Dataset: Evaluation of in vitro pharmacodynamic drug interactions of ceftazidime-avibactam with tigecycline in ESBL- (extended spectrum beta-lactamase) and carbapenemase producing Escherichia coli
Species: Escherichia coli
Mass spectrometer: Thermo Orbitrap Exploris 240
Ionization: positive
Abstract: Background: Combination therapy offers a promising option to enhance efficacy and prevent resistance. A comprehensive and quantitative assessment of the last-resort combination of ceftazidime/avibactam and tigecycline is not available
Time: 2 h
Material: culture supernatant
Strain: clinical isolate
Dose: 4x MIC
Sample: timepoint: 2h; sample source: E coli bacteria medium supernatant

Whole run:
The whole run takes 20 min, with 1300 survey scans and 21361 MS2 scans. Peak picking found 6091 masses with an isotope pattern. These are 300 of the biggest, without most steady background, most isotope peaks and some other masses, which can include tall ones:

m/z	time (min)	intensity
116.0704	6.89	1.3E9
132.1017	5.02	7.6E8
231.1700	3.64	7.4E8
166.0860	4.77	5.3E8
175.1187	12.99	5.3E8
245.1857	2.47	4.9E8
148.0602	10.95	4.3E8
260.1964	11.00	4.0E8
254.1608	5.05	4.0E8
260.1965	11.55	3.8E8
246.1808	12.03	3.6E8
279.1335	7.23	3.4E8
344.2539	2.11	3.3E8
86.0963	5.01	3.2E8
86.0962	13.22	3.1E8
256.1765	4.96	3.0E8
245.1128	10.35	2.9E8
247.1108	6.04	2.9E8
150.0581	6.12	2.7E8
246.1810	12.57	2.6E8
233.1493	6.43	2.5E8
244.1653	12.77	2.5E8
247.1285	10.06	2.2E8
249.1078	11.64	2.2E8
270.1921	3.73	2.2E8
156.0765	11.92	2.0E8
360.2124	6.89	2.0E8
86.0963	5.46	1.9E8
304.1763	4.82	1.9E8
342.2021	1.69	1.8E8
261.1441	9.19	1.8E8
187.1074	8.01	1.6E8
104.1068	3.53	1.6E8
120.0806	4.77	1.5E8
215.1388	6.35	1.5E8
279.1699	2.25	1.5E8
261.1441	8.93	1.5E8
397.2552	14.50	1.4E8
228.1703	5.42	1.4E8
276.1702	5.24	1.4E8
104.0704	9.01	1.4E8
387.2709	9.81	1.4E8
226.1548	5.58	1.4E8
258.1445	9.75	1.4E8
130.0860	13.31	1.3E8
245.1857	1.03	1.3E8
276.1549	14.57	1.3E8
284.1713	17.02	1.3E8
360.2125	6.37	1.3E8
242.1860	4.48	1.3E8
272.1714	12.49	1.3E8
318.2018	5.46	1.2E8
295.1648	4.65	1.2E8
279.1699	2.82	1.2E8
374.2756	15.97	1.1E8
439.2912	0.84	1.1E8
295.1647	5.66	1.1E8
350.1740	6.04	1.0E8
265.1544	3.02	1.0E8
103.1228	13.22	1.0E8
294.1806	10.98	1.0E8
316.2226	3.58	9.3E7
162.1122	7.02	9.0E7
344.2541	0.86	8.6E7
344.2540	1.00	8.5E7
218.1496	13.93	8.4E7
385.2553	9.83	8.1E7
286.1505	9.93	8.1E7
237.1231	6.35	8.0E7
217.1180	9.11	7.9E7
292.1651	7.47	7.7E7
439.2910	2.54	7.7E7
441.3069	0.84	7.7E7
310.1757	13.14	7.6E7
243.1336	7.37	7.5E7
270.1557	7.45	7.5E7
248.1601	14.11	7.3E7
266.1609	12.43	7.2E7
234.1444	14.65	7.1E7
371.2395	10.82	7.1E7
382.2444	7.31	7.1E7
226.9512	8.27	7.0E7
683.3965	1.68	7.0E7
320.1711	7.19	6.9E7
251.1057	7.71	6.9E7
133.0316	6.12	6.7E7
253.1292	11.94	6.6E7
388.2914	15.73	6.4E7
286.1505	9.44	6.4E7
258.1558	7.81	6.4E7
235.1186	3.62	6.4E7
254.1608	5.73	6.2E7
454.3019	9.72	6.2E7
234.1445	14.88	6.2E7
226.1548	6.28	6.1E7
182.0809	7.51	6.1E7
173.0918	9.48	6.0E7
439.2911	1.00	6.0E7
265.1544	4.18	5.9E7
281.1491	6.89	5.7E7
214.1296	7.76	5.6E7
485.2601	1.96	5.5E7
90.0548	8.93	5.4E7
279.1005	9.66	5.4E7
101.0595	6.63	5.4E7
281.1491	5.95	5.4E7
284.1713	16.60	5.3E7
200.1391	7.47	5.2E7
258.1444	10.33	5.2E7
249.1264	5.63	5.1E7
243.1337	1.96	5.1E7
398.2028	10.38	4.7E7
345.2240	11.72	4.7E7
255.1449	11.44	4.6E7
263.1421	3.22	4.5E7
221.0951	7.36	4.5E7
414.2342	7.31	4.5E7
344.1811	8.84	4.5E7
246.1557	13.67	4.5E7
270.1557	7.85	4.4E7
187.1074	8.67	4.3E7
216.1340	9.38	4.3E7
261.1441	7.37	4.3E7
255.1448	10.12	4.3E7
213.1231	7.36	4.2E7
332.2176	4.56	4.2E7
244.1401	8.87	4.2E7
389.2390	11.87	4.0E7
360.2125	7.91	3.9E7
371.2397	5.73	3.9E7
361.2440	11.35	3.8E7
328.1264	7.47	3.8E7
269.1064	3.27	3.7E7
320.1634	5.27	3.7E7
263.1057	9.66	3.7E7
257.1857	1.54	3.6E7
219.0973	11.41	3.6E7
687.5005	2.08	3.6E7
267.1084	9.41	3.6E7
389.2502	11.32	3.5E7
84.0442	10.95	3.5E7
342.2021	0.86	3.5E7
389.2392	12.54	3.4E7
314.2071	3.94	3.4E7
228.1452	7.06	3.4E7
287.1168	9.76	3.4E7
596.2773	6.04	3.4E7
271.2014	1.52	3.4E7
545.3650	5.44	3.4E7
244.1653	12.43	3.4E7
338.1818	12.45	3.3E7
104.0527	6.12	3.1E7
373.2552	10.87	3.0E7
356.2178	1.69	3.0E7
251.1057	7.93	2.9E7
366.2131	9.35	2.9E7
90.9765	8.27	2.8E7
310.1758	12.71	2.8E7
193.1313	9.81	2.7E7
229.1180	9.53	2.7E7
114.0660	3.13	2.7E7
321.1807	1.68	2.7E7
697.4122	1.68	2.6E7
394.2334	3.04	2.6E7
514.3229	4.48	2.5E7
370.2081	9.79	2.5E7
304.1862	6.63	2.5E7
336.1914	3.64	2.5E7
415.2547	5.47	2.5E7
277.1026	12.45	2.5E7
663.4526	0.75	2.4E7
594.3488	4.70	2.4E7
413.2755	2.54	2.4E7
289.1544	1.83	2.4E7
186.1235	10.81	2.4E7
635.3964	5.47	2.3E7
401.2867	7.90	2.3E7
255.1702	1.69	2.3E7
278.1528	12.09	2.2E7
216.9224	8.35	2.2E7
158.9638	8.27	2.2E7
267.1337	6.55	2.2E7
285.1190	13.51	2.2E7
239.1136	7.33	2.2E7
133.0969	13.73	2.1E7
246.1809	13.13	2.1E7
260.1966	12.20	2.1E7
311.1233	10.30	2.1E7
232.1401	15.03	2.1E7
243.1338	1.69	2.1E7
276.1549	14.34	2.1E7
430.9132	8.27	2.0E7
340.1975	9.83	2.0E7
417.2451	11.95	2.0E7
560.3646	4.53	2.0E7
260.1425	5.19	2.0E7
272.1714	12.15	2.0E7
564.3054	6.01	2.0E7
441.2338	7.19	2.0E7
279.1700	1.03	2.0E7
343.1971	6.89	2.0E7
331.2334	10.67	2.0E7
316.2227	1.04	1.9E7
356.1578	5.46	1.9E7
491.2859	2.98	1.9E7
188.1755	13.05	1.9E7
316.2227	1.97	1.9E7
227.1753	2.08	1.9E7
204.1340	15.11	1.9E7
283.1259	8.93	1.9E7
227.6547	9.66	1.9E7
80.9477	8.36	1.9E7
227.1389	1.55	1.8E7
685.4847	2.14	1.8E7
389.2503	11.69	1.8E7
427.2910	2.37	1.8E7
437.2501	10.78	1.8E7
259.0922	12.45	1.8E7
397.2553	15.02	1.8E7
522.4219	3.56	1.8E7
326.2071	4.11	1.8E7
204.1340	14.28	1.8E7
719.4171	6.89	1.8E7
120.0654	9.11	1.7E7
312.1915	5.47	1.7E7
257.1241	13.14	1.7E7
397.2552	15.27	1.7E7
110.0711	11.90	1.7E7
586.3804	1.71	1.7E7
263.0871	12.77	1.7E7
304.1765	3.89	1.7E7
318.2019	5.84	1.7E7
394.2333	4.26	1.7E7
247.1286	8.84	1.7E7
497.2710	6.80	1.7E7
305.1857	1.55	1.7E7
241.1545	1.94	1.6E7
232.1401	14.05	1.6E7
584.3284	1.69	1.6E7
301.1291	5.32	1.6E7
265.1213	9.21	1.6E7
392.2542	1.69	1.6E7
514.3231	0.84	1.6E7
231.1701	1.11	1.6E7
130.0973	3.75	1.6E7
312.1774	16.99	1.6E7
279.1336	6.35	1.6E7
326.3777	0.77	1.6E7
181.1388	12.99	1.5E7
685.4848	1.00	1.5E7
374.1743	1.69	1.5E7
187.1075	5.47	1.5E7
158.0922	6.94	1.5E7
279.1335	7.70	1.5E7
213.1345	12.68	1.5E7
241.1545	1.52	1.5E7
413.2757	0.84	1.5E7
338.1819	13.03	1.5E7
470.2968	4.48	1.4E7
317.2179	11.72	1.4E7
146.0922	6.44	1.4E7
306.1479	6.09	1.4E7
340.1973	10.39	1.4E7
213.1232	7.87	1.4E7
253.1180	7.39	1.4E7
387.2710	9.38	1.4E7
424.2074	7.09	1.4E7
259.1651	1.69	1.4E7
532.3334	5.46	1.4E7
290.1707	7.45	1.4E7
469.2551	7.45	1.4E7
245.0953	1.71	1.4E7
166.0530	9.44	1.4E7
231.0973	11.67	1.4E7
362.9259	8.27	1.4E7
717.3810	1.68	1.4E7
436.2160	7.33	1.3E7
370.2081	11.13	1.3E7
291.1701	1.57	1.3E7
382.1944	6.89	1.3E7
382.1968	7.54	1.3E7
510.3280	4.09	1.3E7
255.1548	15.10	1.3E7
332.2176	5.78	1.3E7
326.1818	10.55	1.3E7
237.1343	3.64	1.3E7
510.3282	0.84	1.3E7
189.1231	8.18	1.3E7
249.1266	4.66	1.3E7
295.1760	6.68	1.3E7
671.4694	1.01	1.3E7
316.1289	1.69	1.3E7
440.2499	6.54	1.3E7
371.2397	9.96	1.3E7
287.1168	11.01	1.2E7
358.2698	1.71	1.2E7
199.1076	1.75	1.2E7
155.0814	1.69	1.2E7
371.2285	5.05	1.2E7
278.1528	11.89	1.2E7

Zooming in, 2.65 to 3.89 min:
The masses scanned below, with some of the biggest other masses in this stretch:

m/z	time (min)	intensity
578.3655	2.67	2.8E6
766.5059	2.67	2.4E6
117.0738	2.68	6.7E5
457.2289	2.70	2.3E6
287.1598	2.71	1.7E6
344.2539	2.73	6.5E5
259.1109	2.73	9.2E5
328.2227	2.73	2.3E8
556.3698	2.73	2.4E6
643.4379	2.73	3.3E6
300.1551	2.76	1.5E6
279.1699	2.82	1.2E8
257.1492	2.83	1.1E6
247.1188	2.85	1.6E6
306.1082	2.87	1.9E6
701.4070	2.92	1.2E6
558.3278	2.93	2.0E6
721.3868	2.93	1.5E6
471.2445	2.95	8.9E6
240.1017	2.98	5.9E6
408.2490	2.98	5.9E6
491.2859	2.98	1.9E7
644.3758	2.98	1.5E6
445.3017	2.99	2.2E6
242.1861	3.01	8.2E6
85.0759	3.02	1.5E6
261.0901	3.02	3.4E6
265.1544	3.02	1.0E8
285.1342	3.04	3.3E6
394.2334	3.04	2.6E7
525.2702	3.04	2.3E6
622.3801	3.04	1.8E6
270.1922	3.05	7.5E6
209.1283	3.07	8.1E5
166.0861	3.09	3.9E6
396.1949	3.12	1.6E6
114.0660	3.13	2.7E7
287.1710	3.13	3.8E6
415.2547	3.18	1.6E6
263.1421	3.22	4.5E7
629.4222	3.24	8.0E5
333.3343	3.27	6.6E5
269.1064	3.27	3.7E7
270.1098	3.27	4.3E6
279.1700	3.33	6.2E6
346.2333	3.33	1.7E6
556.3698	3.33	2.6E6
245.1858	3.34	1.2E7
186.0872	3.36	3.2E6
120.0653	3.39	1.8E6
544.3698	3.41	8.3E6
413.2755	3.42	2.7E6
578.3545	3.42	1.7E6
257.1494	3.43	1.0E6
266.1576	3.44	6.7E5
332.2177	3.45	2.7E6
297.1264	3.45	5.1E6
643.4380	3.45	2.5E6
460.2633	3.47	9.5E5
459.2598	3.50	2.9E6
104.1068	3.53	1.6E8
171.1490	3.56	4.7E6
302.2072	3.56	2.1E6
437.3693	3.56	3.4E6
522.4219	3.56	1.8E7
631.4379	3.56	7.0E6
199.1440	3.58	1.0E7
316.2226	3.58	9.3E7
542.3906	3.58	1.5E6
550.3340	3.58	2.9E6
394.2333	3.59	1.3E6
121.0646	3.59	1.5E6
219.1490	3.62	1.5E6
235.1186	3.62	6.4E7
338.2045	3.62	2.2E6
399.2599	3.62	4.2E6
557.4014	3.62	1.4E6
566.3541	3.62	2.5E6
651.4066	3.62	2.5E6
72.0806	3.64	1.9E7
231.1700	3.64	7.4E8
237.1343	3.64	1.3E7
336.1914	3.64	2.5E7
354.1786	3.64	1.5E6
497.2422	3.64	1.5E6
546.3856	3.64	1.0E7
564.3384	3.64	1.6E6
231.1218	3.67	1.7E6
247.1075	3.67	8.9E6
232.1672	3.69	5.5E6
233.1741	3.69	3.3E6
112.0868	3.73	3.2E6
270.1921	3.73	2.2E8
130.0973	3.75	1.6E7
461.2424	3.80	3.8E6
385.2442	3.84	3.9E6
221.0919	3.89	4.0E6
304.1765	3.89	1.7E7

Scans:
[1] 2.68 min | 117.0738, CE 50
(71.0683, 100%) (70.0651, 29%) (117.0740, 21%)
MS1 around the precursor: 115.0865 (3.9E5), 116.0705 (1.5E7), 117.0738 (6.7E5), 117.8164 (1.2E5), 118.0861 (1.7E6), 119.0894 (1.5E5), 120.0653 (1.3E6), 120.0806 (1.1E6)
Composition C5H10NO2+; not identified further. The selected precursor is its M+1 isotope peak.

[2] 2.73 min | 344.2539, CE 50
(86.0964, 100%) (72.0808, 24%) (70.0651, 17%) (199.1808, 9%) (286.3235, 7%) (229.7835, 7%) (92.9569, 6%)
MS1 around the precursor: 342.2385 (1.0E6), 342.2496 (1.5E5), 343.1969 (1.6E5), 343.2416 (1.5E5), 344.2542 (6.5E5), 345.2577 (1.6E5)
Assigned ions: 199.1808 C11H23N2O+, 86.0964 C5H12N+, 72.0808 C4H10N+, 70.0651 C4H8N+. C17H34N3O4+; most likely C17H33N3O4 as [M+H]+. No structure assigned.
Possible structures for C17H33N3O4 [M+H]+ (probability):
Ile-Ile-Val, CCC(C)C(N)C(=O)NC(C(=O)NC(C(=O)O)C(C)C)C(C)CC 0.18
Leu-Ile-Val, CCC(C)C(NC(=O)C(N)CC(C)C)C(=O)NC(C(=O)O)C(C)C 0.07
Ile-Leu-Val, CCC(C)C(N)C(=O)NC(CC(C)C)C(=O)NC(C(=O)O)C(C)C 0.07
Leu-Leu-Val, CC(C)CC(N)C(=O)NC(CC(C)C)C(=O)NC(C(=O)O)C(C)C 0.05
other 0.63

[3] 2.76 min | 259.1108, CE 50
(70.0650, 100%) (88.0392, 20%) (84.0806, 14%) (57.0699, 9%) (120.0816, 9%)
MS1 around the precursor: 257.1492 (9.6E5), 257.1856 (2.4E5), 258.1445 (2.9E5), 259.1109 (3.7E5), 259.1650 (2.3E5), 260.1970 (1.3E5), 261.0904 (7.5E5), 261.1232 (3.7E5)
Ranked ion formulas (unconfirmed): C11H19N2O3S+ 0.90. If right, neutral C11H18N2O3S, [M+H]+. Fragments with one fitting formula: 88.0392 C3H6NO2+, 84.0806 C5H10N+, 70.0650 C4H8N+, 57.0699 C4H9+. Often a marker: 70.0650 (proline immonium); isomers are possible.

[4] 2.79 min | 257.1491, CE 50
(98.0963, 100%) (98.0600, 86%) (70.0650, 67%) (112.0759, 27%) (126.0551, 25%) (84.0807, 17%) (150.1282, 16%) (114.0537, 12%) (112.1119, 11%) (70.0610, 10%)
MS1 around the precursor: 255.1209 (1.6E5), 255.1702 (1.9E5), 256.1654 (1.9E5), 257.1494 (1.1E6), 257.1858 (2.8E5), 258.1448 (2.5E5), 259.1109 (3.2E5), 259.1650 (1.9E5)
Fragment formulas: 98.0963 C6H12N+, 98.0600 C5H8NO+, 70.0650 C4H8N+. C12H21N2O4+; most likely C12H20N2O4 as [M+H]+. No structure assigned. Likely class: Carboxylic acids and derivatives.
Possible structures for C12H20N2O4 [M+H]+ (probability):
CCC(C)C(NC(=O)CN1CCCC1=O)C(=O)O 0.10
CC(C)CC(NC(=O)C1CCCN1C=O)C(=O)O (in silico) 0.06
CCC(C)C(NC(=O)C1CCCN1C=O)C(=O)O (in silico) 0.05
CC(C)CC(NC(=O)CN1CCCC1=O)C(=O)O 0.03
other 0.76

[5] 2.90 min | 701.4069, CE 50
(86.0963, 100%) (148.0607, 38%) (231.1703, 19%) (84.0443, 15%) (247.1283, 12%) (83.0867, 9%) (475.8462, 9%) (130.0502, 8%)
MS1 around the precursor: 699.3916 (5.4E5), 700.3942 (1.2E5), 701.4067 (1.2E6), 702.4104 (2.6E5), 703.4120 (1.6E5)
Fragment formulas: 247.1283 C10H19N2O5+, 231.1703 C11H23N2O3+, 130.0502 C5H8NO3+, 86.0963 C5H12N+, 84.0443 C4H6NO+. Tentative composition C32H57N6O11+.

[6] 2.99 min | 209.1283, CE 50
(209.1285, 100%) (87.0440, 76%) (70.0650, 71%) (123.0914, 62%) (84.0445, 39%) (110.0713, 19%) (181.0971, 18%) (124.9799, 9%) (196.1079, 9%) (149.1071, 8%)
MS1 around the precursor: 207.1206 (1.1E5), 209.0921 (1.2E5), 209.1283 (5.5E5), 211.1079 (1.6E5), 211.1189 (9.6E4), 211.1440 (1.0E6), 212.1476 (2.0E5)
Assigned product ions: 181.0971 C9H13N2O2+, 149.1071 C9H13N2+, 123.0914 C7H11N2+, 87.0440 C4H7O2+, 84.0445 C4H6NO+, 70.0650 C4H8N+. Tentative composition C11H17N2O2+.

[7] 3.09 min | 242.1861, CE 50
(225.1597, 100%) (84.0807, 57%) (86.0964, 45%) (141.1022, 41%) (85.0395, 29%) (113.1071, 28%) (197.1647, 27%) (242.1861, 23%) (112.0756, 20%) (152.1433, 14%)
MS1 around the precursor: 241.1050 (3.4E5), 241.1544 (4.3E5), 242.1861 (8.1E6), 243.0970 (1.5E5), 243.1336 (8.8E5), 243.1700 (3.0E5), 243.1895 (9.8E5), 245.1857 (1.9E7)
Assigned product ions: 225.1597 C12H21N2O2+, 86.0964 C5H12N+, 84.0807 C5H10N+. C12H24N3O2+; most likely C12H23N3O2 as [M+H]+. No structure assigned.
Possible structures for C12H23N3O2 [M+H]+ (probability):
3-(4-aminobutyl)-6-(2-methylpropyl)piperazine-2,5-dione, CC(C)CC1NC(=O)C(CCCCN)NC1=O 0.34
3-(4-aminobutyl)-6-[(2S)-butan-2-yl]piperazine-2,5-dione, CCC(C)C1NC(=O)C(CCCCN)NC1=O (in silico) 0.12
other 0.54

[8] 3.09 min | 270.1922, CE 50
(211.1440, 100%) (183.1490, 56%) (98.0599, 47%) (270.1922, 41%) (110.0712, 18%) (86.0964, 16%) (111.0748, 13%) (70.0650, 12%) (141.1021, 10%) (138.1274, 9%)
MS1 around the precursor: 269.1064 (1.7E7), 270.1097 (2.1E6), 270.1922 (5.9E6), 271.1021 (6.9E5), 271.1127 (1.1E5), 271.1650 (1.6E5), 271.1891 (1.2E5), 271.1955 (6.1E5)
Peaks explained: 211.1440 C11H19N2O2+, 183.1490 C10H19N2O+, 110.0712 C5H8N3+, 98.0599 C5H8NO+. C12H24N5O2+; most likely C12H23N5O2 as [M+H]+. No structure assigned. Likely class: Carboxylic acids and derivatives.
Possible structures for C12H23N5O2 [M+H]+ (probability):
cyclo(L-Leu-Arg), CC(C)CC1NC(=O)C(CCCNC(=N)N)NC1=O 0.44
CCC(C)C1NC(=O)C(CCCNC(=N)N)NC1=O (in silico) 0.07
other 0.49

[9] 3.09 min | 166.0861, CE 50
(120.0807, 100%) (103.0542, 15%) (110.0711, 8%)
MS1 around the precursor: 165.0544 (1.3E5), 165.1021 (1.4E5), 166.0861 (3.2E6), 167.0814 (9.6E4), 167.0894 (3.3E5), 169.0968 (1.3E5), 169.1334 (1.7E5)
Composition C9H12NO2+; not identified further. Likely class: Carboxylic acids and derivatives. May be an in-source fragment.

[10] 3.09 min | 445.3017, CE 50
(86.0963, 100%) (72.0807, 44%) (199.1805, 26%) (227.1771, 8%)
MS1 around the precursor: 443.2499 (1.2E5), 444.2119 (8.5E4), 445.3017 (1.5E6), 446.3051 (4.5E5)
Peaks explained: 199.1805 C11H23N2O+, 86.0963 C5H12N+, 72.0807 C4H10N+. C21H41N4O6+; most likely C21H40N4O6 as [M+H]+. No structure assigned.

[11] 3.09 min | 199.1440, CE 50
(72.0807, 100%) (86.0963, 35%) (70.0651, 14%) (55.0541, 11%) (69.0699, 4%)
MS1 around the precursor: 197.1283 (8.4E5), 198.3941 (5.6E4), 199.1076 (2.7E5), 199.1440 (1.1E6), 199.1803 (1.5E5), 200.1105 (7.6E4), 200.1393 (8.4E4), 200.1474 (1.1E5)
Fragments: 86.0963 C5H12N+, 72.0807 C4H10N+. Composition C10H19N2O2+; not identified further.

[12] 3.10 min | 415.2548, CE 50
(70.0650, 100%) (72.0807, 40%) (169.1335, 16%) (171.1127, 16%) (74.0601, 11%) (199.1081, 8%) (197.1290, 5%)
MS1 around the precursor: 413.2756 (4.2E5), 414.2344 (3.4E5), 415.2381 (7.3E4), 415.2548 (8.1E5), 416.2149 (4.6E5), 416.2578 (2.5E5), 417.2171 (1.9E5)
Assigned ions: 169.1335 C9H17N2O+, 72.0807 C4H10N+, 70.0650 C4H8N+. C19H35N4O6+; most likely C19H34N4O6 as [M+H]+. No structure assigned.
Possible structures for C19H34N4O6 [M+H]+ (probability):
CC(C)C(NC(=O)C(NC(=O)C1CCCN1C(=O)C(N)C(C)O)C(C)C)C(=O)O (in silico) 0.21
other 0.79

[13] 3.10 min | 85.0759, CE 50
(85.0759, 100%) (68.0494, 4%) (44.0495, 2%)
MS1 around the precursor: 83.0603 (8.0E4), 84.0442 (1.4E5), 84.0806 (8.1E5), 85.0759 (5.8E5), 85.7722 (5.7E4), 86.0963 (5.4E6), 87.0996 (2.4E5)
Fragments: 68.0494 C4H6N+, 44.0495 C2H6N+. Composition C4H9N2+; not identified further.

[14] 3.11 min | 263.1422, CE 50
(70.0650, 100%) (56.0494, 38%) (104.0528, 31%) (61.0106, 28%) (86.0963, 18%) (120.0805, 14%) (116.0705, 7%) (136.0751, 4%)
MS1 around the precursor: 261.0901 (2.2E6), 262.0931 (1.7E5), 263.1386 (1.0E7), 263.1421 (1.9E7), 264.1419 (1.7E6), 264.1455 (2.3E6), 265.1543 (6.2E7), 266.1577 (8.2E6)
Assigned ions: 120.0805 C8H10N+, 104.0528 C4H10NS+, 86.0963 C5H12N+, 70.0650 C4H8N+, 61.0106 C2H5S+, 56.0494 C3H6N+. Composition C11H23N2O3S+; not identified further. Likely class: Carboxylic acids and derivatives.

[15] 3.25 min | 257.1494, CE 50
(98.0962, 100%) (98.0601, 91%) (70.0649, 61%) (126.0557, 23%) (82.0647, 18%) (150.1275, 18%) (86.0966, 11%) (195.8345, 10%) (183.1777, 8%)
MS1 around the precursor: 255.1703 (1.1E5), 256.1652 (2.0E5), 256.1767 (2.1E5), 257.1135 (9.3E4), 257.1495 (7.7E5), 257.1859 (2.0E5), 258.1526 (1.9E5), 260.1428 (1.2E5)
Assigned product ions: 150.1275 C10H16N+, 126.0557 C6H8NO2+, 98.0962 C6H12N+, 98.0601 C5H8NO+, 82.0647 C5H8N+, 70.0649 C4H8N+. C12H21N2O4+; most likely C12H20N2O4 as [M+H]+. No structure assigned. Likely class: Carboxylic acids and derivatives.
Possible structures for C12H20N2O4 [M+H]+ (probability):
CCC(C)C(NC(=O)CN1CCCC1=O)C(=O)O 0.10
CC(C)CC(NC(=O)C1CCCN1C=O)C(=O)O (in silico) 0.06
CCC(C)C(NC(=O)C1CCCN1C=O)C(=O)O (in silico) 0.05
CC(C)CC(NC(=O)CN1CCCC1=O)C(=O)O 0.03
other 0.76

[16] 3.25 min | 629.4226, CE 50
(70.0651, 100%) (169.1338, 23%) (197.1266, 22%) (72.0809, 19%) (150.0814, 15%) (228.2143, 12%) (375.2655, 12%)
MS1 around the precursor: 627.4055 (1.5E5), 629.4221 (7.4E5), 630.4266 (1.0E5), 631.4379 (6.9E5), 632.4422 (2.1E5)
Fragments with one fitting formula: 169.1338 C9H17N2O+, 72.0809 C4H10N+, 70.0651 C4H8N+. Often a marker: 70.0651 (proline immonium); isomers are possible.

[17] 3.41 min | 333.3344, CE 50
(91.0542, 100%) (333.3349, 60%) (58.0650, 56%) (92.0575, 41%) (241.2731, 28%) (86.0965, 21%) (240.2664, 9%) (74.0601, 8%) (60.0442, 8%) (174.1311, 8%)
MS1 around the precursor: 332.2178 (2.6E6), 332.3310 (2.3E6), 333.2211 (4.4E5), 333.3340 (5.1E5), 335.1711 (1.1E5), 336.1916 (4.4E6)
Likely Benzyl-dimethyl-tetradecylammonium, CCCCCCCCCCCCCC[N+](C)(C)Cc1ccccc1 or a close isomer (C23H42N, [M]+). Likely class: Benzene and substituted derivatives. The selected precursor is its M+1 isotope peak.

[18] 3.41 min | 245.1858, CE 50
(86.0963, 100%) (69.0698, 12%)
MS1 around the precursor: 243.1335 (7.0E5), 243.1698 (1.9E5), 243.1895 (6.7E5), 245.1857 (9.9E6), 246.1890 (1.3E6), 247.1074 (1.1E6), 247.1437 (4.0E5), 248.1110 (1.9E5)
Assigned ions: 86.0963 C5H12N+, 69.0698 C5H9+. Tentatively H-Leu-Ile-OH, CCC(C)C(NC(=O)C(N)CC(C)C)C(=O)O or a related isomer (C12H24N2O3, [M+H]+). Likely class: Carboxylic acids and derivatives.

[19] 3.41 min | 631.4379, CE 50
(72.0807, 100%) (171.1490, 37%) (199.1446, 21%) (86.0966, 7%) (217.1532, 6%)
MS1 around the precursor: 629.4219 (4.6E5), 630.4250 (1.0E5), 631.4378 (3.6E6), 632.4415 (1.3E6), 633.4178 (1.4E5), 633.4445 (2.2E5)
Assigned ions: 199.1446 C10H19N2O2+, 171.1490 C9H19N2O+, 86.0966 C5H12N+, 72.0807 C4H10N+. Tentative composition C30H59N6O8+. Likely class: Polypeptides.

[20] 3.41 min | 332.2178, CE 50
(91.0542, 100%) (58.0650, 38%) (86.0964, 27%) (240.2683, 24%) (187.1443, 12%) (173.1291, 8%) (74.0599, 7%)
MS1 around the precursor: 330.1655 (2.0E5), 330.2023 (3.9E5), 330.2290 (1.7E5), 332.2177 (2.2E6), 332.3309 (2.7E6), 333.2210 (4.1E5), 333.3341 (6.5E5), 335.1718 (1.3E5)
C15H30N3O5+; most likely C15H29N3O5 as [M+H]+. No structure assigned. This scan alone may not settle the call. The spectrum may be mixed.
Possible structures for C15H29N3O5 [M+H]+ (probability):
Ile-Thr-Val, CCC(C)C(N)C(=O)NC(C(=O)NC(C(=O)O)C(C)C)C(C)O 0.45
Leu-Thr-Val, CC(C)CC(N)C(=O)NC(C(=O)NC(C(=O)O)C(C)C)C(C)O 0.07
other 0.48

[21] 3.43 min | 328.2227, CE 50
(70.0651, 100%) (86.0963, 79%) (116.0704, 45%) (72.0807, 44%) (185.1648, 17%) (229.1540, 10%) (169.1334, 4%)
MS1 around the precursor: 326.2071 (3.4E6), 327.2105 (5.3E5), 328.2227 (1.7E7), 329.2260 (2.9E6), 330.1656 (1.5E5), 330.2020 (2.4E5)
Assigned ions: 86.0963 C5H12N+, 70.0651 C4H8N+. C16H30N3O4+; most likely C16H29N3O4 as [M+H]+. No structure assigned. Likely class: Carboxylic acids and derivatives.
Possible structures for C16H29N3O4 [M+H]+ (probability):
Ile-Val-Pro, CCC(C)C(N)C(=O)NC(C(=O)N1CCCC1C(=O)O)C(C)C 0.14
Leu-Val-Pro, CC(C)CC(N)C(=O)NC(C(=O)N1CCCC1C(=O)O)C(C)C 0.06
Val-Ile-Pro, CCC(C)C(NC(=O)C(N)C(C)C)C(=O)N1CCCC1C(=O)O 0.06
other 0.74

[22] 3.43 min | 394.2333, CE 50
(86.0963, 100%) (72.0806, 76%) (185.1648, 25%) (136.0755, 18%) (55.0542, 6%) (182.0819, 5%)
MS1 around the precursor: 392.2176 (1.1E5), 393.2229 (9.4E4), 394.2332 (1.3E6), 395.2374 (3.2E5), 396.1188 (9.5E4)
Peaks explained: 185.1648 C10H21N2O+, 86.0963 C5H12N+, 72.0806 C4H10N+. Tentatively Leu-Val-Tyr, CC(C)CC(N)C(=O)NC(C(=O)NC(Cc1ccc(O)cc1)C(=O)O)C(C)C or a related isomer (C20H31N3O5, [M+H]+). Likely class: Polypeptides.
Possible structures for C20H31N3O5 [M+H]+ (probability):
Leu-Val-Tyr, CC(C)CC(N)C(=O)NC(C(=O)NC(Cc1ccc(O)cc1)C(=O)O)C(C)C 0.41
Ile-Val-Tyr, CCC(C)C(N)C(=O)NC(C(=O)NC(Cc1ccc(O)cc1)C(=O)O)C(C)C 0.12
other 0.47

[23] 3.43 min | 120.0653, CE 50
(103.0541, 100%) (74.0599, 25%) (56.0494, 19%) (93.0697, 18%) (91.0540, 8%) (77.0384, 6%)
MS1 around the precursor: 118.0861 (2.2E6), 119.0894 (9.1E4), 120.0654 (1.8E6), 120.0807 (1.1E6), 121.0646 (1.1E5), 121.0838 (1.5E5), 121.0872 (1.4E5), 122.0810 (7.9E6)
Assigned ions: 74.0599 C3H8NO+, 56.0494 C3H6N+. Composition C4H10NO3+; not identified further.

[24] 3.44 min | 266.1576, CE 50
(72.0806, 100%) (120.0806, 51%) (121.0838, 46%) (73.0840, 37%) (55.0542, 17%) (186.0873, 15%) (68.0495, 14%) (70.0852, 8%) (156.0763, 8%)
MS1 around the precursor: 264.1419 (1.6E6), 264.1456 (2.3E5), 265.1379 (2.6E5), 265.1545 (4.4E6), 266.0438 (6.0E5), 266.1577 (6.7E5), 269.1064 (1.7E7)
Likely Valylphenylalanine, CC(C)C(N)C(=O)NC(Cc1ccccc1)C(=O)O or a close isomer (C14H20N2O3, [M+H]+). Likely class: Carboxylic acids and derivatives. The selected precursor is its M+1 isotope peak.

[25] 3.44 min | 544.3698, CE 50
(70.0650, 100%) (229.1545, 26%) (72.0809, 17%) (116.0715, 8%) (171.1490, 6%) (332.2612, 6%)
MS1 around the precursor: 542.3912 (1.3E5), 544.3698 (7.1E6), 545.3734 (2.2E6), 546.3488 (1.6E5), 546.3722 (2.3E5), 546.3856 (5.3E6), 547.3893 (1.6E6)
Ranked ion formulas (unconfirmed): C26H50N5O7+ 0.19. Fragments with one fitting formula: 171.1490 C9H19N2O+, 72.0809 C4H10N+, 70.0650 C4H8N+. Often a marker: 70.0650 (proline immonium); isomers are possible.

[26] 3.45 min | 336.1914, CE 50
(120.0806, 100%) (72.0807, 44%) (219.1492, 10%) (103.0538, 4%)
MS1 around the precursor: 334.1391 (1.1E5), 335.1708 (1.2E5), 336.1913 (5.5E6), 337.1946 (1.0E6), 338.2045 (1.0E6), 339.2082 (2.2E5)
Fragment formulas: 219.1492 C13H19N2O+, 120.0806 C8H10N+, 103.0538 C8H7+, 72.0807 C4H10N+. C17H26N3O4+; most likely C17H25N3O4 as [M+H]+. No structure assigned.

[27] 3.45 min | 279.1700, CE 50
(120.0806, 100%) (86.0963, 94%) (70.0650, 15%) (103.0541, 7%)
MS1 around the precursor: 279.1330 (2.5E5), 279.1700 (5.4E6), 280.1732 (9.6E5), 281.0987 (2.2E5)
Assigned ions: 120.0806 C8H10N+, 86.0963 C5H12N+. Tentatively H-Leu-Phe-OH, CC(C)CC(N)C(=O)NC(Cc1ccccc1)C(=O)O or a related isomer (C15H22N2O3, [M+H]+). Likely class: Carboxylic acids and derivatives.

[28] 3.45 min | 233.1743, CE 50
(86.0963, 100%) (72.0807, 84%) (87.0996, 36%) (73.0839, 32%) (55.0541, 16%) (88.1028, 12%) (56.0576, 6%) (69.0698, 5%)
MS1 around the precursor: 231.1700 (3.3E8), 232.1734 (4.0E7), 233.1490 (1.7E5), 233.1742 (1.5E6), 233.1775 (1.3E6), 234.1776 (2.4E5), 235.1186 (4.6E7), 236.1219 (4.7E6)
Fragments with one fitting formula: 86.0963 C5H12N+, 72.0807 C4H10N+, 69.0698 C5H9+, 55.0541 C4H7+. Often a marker: 86.0963 (leucine or isoleucine immonium); isomers are possible. The spectrum may be mixed.

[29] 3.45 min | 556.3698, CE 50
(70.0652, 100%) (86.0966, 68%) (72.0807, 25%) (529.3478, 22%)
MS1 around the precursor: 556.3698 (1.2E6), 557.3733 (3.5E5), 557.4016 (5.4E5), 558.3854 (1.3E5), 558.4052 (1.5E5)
Tentative composition C27H50N5O7+.

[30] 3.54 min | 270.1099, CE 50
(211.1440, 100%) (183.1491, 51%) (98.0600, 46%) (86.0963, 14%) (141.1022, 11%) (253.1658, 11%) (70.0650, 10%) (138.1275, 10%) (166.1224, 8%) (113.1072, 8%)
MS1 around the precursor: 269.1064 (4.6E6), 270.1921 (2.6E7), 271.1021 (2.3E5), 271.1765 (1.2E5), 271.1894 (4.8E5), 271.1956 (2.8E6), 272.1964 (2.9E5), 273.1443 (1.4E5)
Composition C11H17N4O2S+; not identified further. The selected precursor is its M+1 isotope peak. The spectrum may be mixed.

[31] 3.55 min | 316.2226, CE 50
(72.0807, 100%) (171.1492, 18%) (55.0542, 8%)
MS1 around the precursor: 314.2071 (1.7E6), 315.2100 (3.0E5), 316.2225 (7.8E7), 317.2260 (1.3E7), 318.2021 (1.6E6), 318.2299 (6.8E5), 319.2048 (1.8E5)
Peaks explained: 171.1492 C9H19N2O+, 72.0807 C4H10N+. Likely CC(C)C(N)C(=O)NC(C(=O)NC(C(=O)O)C(C)C)C(C)C or a close isomer (C15H29N3O4, [M+H]+).

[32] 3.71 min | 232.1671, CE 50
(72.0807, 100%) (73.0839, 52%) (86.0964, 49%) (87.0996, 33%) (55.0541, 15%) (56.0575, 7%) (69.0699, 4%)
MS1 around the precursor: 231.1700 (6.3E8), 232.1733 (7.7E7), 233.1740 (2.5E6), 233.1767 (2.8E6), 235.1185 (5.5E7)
Fragments with one fitting formula: 86.0964 C5H12N+, 72.0807 C4H10N+, 55.0541 C4H7+. Often a marker: 86.0964 (leucine or isoleucine immonium); isomers are possible. The spectrum may be mixed.

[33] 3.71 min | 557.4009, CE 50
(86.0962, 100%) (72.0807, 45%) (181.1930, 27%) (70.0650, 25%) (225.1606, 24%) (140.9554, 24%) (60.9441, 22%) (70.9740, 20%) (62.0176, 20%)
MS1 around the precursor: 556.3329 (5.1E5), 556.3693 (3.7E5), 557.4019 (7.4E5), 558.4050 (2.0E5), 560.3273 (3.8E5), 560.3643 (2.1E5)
Fragments with one fitting formula: 86.0962 C5H12N+, 72.0807 C4H10N+, 70.0650 C4H8N+. Often a marker: 86.0962 (leucine or isoleucine immonium), 70.0650 (proline immonium); isomers are possible.

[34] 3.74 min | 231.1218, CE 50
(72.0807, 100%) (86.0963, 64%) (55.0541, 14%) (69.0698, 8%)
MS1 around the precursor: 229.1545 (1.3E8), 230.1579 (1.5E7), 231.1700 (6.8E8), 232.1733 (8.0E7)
Ranked ion formulas (unconfirmed): C10H16N4NaO+ 0.26. Fragments with one fitting formula: 86.0963 C5H12N+, 72.0807 C4H10N+, 69.0698 C5H9+, 55.0541 C4H7+. Often a marker: 86.0963 (leucine or isoleucine immonium); isomers are possible. The spectrum may be mixed.

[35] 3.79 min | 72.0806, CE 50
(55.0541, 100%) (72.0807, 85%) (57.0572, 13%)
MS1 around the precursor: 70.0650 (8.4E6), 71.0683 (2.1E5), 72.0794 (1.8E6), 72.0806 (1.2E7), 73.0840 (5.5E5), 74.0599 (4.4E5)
This mass peaks at the same time as that of scan 31, whose fragments include this mass, so it may be a piece broken off in the ion source. Going by this scan only: Composition C4H10N+; not identified further. May be an in-source fragment.

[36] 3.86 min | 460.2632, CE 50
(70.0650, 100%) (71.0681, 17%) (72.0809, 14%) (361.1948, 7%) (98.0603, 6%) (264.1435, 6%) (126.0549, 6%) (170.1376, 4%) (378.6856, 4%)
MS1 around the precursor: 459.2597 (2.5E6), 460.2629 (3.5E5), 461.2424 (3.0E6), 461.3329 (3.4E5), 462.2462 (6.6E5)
C24H35N4O5+; most likely C24H34N4O5 as [M+H]+. No structure assigned. Likely class: Polypeptides. The selected precursor is its M+1 isotope peak.

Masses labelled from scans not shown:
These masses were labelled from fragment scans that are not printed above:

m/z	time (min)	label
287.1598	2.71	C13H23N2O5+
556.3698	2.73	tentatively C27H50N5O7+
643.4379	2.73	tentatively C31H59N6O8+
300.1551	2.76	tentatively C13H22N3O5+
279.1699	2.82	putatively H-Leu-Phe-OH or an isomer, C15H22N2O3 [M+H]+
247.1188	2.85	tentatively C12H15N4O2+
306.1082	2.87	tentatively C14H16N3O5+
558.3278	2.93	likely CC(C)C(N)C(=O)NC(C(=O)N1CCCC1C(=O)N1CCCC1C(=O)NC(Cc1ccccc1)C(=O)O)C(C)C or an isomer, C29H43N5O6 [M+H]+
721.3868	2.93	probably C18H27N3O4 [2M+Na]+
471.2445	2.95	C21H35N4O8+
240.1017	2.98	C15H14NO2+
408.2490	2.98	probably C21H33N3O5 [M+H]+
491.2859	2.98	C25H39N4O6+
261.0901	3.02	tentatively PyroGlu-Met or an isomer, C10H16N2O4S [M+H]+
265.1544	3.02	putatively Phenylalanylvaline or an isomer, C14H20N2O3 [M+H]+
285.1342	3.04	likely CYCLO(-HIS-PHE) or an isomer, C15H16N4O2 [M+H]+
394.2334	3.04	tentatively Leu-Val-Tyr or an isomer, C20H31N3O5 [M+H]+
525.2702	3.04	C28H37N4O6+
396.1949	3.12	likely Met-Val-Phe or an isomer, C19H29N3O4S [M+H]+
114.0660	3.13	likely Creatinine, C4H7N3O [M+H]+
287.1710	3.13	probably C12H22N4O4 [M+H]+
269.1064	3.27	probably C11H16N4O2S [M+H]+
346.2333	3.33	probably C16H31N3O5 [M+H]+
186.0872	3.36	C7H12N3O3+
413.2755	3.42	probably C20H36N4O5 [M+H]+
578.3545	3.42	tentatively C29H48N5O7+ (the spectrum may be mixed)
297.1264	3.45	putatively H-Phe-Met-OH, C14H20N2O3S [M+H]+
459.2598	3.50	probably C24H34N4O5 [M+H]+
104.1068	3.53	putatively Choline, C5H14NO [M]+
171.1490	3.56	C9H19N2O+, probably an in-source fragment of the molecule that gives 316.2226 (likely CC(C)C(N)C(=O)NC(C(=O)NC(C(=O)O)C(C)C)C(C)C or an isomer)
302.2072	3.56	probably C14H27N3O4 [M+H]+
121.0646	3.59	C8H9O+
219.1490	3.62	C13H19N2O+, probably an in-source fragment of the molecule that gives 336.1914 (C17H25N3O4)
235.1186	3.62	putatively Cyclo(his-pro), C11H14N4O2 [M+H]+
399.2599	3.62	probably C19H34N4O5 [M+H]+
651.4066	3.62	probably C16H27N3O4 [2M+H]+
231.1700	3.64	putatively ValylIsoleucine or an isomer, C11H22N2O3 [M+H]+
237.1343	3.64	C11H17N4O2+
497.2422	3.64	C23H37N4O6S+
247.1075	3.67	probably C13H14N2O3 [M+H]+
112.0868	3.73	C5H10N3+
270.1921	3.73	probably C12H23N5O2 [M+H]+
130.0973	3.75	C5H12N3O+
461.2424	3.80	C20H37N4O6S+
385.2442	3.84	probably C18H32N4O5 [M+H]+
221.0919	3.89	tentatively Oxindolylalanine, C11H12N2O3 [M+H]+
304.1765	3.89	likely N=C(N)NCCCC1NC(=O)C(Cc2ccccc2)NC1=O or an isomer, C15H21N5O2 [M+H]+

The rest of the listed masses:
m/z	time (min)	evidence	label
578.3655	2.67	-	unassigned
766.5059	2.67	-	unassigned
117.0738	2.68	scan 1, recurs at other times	perhaps an isotope peak of C5H10NO2+ (perhaps background, or a peak's tail)
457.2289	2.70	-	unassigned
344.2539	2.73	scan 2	probably C17H33N3O4 [M+H]+
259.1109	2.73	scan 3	unassigned
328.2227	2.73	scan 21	probably C16H29N3O4 [M+H]+
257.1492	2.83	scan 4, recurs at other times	probably C12H20N2O4 [M+H]+ (perhaps background, or a peak's tail)
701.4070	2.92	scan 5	tentatively C32H57N6O11+
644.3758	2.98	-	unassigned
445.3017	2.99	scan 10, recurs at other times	probably C21H40N4O6 [M+H]+ (perhaps background, or a peak's tail)
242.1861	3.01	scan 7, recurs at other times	probably C12H23N3O2 [M+H]+ (perhaps background, or a peak's tail)
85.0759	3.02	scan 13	C4H9N2+
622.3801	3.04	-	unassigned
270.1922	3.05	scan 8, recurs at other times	probably C12H23N5O2 [M+H]+ (perhaps background, or a peak's tail)
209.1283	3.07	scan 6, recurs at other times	tentatively C11H17N2O2+ (perhaps background, or a peak's tail)
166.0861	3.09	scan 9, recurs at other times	C9H12NO2+ (perhaps background, or a peak's tail)
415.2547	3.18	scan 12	probably C19H34N4O6 [M+H]+
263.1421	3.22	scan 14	C11H23N2O3S+
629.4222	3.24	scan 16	unassigned
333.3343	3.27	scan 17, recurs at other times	perhaps an isotope peak of C23H42N+ (perhaps background, or a peak's tail)
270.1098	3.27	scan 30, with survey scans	probably an isotope peak of 269.1064
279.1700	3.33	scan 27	tentatively H-Leu-Phe-OH or an isomer, C15H22N2O3 [M+H]+
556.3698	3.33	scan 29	tentatively C27H50N5O7+
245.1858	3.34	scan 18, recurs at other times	tentatively H-Leu-Ile-OH or an isomer, C12H24N2O3 [M+H]+ (perhaps background, or a peak's tail)
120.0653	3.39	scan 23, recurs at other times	probably C4H10NO3+ (perhaps background, or a peak's tail)
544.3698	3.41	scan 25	unassigned
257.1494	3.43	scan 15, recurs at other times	probably C12H20N2O4 [M+H]+ (perhaps background, or a peak's tail)
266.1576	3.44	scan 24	perhaps an isotope peak of C14H21N2O3+
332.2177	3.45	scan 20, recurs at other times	probably C15H29N3O5 [M+H]+ (the spectrum may be mixed) (perhaps background, or a peak's tail)
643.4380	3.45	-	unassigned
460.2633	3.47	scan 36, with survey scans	probably an isotope peak of 459.2598
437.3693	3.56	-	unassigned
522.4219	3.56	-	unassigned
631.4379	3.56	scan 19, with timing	probably [2M+H]+ of the molecule that gives 316.2226 (likely CC(C)C(N)C(=O)NC(C(=O)NC(C(=O)O)C(C)C)C(C)C or an isomer)
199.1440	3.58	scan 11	C10H19N2O2+
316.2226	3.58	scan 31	likely CC(C)C(N)C(=O)NC(C(=O)NC(C(=O)O)C(C)C)C(C)C or an isomer, C15H29N3O4 [M+H]+
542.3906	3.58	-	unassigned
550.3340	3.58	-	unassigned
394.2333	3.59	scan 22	tentatively Leu-Val-Tyr or an isomer, C20H31N3O5 [M+H]+
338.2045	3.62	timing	probably [M+Na]+ of the molecule that gives 316.2226 (likely CC(C)C(N)C(=O)NC(C(=O)NC(C(=O)O)C(C)C)C(C)C or an isomer)
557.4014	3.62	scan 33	unassigned
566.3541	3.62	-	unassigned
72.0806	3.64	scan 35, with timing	C4H10N+, probably an in-source fragment of the molecule that gives 316.2226 (likely CC(C)C(N)C(=O)NC(C(=O)NC(C(=O)O)C(C)C)C(C)C or an isomer)
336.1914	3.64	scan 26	probably C17H25N3O4 [M+H]+
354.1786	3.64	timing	probably [M+K]+ of the molecule that gives 316.2226 (likely CC(C)C(N)C(=O)NC(C(=O)NC(C(=O)O)C(C)C)C(C)C or an isomer)
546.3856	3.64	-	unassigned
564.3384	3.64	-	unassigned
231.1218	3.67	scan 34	unassigned
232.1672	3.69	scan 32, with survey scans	probably an isotope peak of 231.1700
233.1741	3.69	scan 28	unassigned

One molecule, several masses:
- At 3.58 min, 6 masses probably come from one molecule, likely CC(C)C(N)C(=O)NC(C(=O)NC(C(=O)O)C(C)C)C(C)C or an isomer (C15H29N3O4): 316.2226 [M+H]+, 338.2045 [M+Na]+, 354.1786 [M+K]+, 631.4379 [2M+H]+, 72.0806 fragment and 171.1490 fragment.
- At 3.64 min, 2 masses probably come from one molecule, C17H25N3O4: 336.1914 [M+H]+ and 219.1490 fragment.